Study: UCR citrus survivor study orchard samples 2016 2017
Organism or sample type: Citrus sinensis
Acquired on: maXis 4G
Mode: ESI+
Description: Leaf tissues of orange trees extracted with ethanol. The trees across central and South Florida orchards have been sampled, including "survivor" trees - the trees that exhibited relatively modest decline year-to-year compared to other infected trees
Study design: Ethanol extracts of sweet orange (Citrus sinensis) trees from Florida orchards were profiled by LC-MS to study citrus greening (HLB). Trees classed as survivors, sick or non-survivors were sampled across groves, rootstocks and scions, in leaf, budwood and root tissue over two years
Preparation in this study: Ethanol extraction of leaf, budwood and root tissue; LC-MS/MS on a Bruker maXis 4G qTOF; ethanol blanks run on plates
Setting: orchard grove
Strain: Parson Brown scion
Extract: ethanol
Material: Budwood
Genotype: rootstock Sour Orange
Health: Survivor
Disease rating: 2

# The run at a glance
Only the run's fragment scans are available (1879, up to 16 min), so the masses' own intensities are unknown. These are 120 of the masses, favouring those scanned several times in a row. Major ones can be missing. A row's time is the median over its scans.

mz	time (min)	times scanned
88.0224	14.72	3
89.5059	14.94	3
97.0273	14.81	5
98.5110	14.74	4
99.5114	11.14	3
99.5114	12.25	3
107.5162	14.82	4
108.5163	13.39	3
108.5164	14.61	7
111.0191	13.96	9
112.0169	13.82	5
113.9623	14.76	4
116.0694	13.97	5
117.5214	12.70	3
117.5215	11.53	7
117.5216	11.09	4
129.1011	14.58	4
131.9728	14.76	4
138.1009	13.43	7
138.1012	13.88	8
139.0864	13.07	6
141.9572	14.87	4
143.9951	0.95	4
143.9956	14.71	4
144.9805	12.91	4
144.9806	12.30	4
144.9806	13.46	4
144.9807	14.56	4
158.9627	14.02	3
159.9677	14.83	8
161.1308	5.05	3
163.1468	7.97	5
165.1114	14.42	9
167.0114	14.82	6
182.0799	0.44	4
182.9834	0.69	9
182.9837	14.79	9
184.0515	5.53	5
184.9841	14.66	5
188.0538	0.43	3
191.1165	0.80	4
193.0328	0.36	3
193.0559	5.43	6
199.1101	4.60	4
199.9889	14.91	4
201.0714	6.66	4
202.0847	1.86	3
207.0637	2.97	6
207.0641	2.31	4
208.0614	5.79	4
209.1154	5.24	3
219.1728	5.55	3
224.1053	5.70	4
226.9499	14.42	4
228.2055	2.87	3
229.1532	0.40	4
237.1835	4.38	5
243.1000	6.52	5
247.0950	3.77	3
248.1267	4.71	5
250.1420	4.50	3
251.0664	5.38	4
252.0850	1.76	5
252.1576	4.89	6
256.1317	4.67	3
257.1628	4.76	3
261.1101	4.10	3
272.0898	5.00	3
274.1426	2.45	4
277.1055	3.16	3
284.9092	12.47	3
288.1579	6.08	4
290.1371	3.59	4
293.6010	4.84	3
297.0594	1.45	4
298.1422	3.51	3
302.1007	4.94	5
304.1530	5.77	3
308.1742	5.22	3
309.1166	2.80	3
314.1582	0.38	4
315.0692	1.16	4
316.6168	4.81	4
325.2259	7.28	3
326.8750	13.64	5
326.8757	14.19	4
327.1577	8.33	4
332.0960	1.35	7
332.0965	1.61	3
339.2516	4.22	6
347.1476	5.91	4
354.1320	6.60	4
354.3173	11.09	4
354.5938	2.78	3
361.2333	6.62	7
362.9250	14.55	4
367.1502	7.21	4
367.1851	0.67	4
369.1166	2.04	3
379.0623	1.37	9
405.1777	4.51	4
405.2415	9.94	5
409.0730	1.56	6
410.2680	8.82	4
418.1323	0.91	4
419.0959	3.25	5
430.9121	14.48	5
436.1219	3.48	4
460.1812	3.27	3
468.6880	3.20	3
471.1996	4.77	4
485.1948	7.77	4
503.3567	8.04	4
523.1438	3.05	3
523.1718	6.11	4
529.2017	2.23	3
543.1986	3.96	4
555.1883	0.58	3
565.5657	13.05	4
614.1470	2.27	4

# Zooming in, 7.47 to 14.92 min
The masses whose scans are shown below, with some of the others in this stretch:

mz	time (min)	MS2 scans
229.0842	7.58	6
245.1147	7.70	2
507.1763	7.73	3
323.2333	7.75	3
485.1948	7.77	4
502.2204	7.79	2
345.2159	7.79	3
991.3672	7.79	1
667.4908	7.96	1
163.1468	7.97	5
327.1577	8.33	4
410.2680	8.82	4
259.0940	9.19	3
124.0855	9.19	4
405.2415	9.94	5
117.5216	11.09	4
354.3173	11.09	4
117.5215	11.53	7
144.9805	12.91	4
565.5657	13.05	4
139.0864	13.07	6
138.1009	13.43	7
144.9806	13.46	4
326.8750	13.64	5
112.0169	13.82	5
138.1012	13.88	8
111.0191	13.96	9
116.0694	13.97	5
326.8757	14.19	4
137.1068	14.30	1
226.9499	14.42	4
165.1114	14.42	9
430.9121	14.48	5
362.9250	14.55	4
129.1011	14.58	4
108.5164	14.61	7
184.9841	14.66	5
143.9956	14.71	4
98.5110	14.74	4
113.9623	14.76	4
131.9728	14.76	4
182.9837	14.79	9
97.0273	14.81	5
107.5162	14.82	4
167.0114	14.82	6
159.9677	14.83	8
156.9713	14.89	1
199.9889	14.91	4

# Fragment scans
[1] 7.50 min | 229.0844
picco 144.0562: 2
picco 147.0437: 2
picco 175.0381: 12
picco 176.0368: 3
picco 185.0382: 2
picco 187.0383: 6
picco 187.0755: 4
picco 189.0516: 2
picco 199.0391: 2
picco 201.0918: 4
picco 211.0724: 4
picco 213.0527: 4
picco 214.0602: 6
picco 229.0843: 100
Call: Composition C14H13O3+; not identified further. This scan alone may not settle the call.

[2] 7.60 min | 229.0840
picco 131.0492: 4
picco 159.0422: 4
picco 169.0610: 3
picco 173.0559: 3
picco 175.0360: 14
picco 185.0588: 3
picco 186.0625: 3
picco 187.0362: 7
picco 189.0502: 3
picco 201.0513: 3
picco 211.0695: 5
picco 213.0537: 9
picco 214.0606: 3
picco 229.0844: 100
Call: Composition C14H13O3+; not identified further. This scan alone may not settle the call.

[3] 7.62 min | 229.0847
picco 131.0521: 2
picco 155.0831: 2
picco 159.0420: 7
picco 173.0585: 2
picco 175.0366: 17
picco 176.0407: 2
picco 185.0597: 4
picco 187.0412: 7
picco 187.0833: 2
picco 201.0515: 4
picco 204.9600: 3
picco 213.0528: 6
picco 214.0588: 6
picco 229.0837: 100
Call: C14H13O3+; most likely C14H12O3 as [M+H]+. No structure assigned. Likely class: Coumarins and derivatives. This scan alone may not settle the call.
Candidates for C14H12O3 [M+H]+, with the chance of each: Seselin, CC1(C)C=Cc2c(ccc3ccc(=O)oc23)O1: 0.08; angenomalin, C=C(C)C1Cc2c(ccc3ccc(=O)oc23)O1: 0.07; none of these: 0.85
Annotated peaks: 159.0420 = C10H7O2+; 173.0585 = C11H9O2+; 175.0366 = C10H7O3+; 185.0597 = C12H9O2+; 213.0528 = C13H9O3+; 229.0837 = C14H13O3+ (precursor)

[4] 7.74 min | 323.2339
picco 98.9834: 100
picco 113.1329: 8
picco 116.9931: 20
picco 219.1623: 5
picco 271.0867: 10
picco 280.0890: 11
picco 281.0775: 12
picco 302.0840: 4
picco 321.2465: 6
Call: C16H36O4P+; most likely C16H35O4P as [M+H]+. No structure assigned. Likely class: Organic phosphoric acids and derivatives. This scan alone may not settle the call.
Candidates for C16H35O4P [M+H]+, with the chance of each: Bis(2-ethylhexyl) phosphate, CCCCC(CC)COP(=O)(O)OCC(CC)CCCC: 0.35; none of these: 0.65
Annotated peaks: 98.9834 = H4O4P+

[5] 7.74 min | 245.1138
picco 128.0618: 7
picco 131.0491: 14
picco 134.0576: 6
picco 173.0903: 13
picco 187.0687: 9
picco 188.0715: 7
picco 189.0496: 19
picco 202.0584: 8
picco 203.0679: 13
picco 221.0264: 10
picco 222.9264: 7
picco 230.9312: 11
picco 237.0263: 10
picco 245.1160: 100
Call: Composition C15H17O3+; not identified further. This scan alone may not settle the call.

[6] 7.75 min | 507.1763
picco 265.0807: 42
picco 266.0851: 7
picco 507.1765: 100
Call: Best ion formula, uncertain: C30H28NaO6+. This scan alone may not settle the call.
Annotated peaks: 265.0807 = C15H14NaO3+; 507.1765 = C30H28NaO6+ (precursor)

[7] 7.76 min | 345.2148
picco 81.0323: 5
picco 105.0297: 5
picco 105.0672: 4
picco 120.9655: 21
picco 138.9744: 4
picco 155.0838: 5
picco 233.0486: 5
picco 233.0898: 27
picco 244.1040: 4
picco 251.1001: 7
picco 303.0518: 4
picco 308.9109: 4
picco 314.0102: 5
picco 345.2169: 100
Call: Elutes with scan 4, and the two masses fit one molecule, C16H35O4P, as [M+H]+ there and [M+Na]+ here. Tentatively Bis(2-ethylhexyl) phosphate, CCCCC(CC)COP(=O)(O)OCC(CC)CCCC (C16H35O4P, [M+Na]+).

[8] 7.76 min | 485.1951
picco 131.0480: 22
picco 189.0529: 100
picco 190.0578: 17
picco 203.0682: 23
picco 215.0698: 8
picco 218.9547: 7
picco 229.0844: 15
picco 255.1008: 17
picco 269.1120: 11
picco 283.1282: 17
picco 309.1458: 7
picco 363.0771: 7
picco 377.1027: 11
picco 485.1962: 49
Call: C30H29O6+; most likely C30H28O6 as [M+H]+. No structure assigned. Likely class: Coumarins and derivatives.
Annotated peaks: 131.0480 = C9H7O+; 189.0529 = C11H9O3+; 203.0682 = C12H11O3+; 215.0698 = C13H11O3+; 229.0844 = C14H13O3+; 255.1008 = C16H15O3+; 309.1458 = C20H21O3+; 485.1962 = C30H29O6+ (precursor)

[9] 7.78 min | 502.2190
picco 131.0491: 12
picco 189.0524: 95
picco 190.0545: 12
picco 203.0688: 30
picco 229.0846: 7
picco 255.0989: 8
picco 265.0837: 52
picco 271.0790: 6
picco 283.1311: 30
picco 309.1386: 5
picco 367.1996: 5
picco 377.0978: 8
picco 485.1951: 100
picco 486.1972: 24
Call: Comes out with scan 8, and together they fit one molecule, C30H28O6, as [M+H]+ there and [M+NH4]+ here. That would make the ion C30H32NO6+.
Annotated peaks: 131.0491 = C9H7O+; 189.0524 = C11H9O3+; 203.0688 = C12H11O3+; 229.0846 = C14H13O3+; 255.0989 = C16H15O3+; 265.0837 = C17H13O3+; 283.1311 = C18H19O3+; 377.0978 = C22H17O6+; 485.1951 = C30H29O6+

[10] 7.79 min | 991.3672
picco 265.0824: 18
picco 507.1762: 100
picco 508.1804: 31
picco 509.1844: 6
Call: Appears at about the same time as scan 8, and together they fit one molecule, C30H28O6, as [M+H]+ there and [2M+Na]+ here. The ion is then C60H56NaO12+.

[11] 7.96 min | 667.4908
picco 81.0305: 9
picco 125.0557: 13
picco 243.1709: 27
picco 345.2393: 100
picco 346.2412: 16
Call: Best ion formula, uncertain: C40H68NaO6+.
Annotated peaks: 81.0305 = C3H6NaO+; 125.0557 = C5H10NaO2+; 243.1709 = C15H24NaO+

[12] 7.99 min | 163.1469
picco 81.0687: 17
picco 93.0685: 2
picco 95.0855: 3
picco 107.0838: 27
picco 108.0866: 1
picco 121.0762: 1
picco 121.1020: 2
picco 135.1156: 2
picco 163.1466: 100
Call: Composition C12H19+; not identified further.
Annotated peaks: 81.0687 = C6H9+; 93.0685 = C7H9+; 95.0855 = C7H11+; 107.0838 = C8H11+; 135.1156 = C10H15+; 163.1466 = C12H19+ (precursor)

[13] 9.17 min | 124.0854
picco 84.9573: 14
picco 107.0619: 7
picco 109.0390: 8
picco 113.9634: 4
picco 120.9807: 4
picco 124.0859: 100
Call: Best ion formula, uncertain: C6H10N3+.

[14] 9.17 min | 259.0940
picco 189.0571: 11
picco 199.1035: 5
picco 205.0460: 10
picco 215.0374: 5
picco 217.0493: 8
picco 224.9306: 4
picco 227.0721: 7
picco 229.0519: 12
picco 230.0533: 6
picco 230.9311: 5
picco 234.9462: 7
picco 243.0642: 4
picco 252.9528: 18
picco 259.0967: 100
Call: Best ion formula, uncertain: C15H15O4+.

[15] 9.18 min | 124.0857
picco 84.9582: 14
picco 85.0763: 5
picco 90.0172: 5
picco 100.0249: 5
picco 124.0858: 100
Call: Best ion formula, uncertain: C6H10N3+. This scan alone may not settle the call.

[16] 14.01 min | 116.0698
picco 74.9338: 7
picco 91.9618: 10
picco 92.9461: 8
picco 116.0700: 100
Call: Composition C5H10NO2+; not identified further.

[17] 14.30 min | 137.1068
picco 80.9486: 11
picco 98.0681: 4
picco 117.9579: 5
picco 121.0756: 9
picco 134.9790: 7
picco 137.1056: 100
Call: Best ion formula, uncertain: C8H13N2+.

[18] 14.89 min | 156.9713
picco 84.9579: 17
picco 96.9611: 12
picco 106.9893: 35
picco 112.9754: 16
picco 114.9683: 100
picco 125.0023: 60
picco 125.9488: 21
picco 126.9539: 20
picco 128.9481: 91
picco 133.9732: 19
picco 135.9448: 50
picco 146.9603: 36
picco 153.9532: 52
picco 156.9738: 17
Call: Likely inorganic or metal-containing ion.

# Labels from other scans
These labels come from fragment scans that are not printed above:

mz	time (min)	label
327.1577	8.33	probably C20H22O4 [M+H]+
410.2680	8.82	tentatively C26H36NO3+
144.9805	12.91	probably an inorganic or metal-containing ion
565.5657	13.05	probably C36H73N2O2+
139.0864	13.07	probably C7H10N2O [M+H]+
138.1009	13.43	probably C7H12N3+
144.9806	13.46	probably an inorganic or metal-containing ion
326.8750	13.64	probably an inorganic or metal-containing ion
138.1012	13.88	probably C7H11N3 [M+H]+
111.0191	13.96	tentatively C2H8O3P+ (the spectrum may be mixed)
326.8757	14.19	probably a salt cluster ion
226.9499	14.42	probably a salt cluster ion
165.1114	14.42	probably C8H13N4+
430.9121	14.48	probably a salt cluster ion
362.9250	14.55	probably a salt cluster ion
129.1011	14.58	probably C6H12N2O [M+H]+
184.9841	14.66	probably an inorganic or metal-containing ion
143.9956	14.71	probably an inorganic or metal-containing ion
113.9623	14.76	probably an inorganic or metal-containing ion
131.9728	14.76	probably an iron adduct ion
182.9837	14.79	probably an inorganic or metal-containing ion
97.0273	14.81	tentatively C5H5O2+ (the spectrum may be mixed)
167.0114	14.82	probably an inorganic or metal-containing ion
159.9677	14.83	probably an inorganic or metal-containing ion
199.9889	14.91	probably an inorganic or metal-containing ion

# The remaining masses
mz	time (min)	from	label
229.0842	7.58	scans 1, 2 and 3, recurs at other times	probably C14H12O3 [M+H]+ (perhaps background, or a peak's tail)
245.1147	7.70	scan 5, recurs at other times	probably C15H17O3+ (perhaps background, or a peak's tail)
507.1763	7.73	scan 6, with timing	probably [M+Na]+ of the molecule that gives 485.1948 (C30H28O6)
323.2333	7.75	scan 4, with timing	probably [M+H]+ of the molecule that gives 345.2159 (tentatively Bis(2-ethylhexyl) phosphate), usually a lab contaminant
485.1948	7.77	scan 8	probably C30H28O6 [M+H]+
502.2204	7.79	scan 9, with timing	probably [M+NH4]+ of the molecule that gives 485.1948 (C30H28O6)
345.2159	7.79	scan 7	tentatively Bis(2-ethylhexyl) phosphate, C16H35O4P [M+Na]+, usually a lab contaminant
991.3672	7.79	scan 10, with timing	probably [2M+Na]+ of the molecule that gives 485.1948 (C30H28O6)
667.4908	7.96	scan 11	tentatively C40H68NaO6+
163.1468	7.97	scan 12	C12H19+
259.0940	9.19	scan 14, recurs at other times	tentatively C15H15O4+ (perhaps background, or a peak's tail)
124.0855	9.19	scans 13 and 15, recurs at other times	tentatively C6H10N3+ (perhaps background, or a peak's tail)
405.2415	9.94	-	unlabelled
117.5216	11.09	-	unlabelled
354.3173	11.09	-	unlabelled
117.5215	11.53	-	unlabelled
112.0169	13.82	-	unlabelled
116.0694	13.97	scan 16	probably C5H10NO2+
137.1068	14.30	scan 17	tentatively C8H13N2+
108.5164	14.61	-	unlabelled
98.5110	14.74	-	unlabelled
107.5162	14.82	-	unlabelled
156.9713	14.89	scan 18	probably an inorganic or metal-containing ion

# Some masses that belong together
- At 7.77 min, 4 masses probably come from one molecule, C30H28O6: 485.1948 [M+H]+, 507.1763 [M+Na]+, 502.2204 [M+NH4]+ and 991.3672 [2M+Na]+.
- At 7.79 min, 2 masses probably come from one molecule, tentatively Bis(2-ethylhexyl) phosphate (C16H35O4P), usually a lab contaminant: 345.2159 [M+Na]+ and 323.2333 [M+H]+.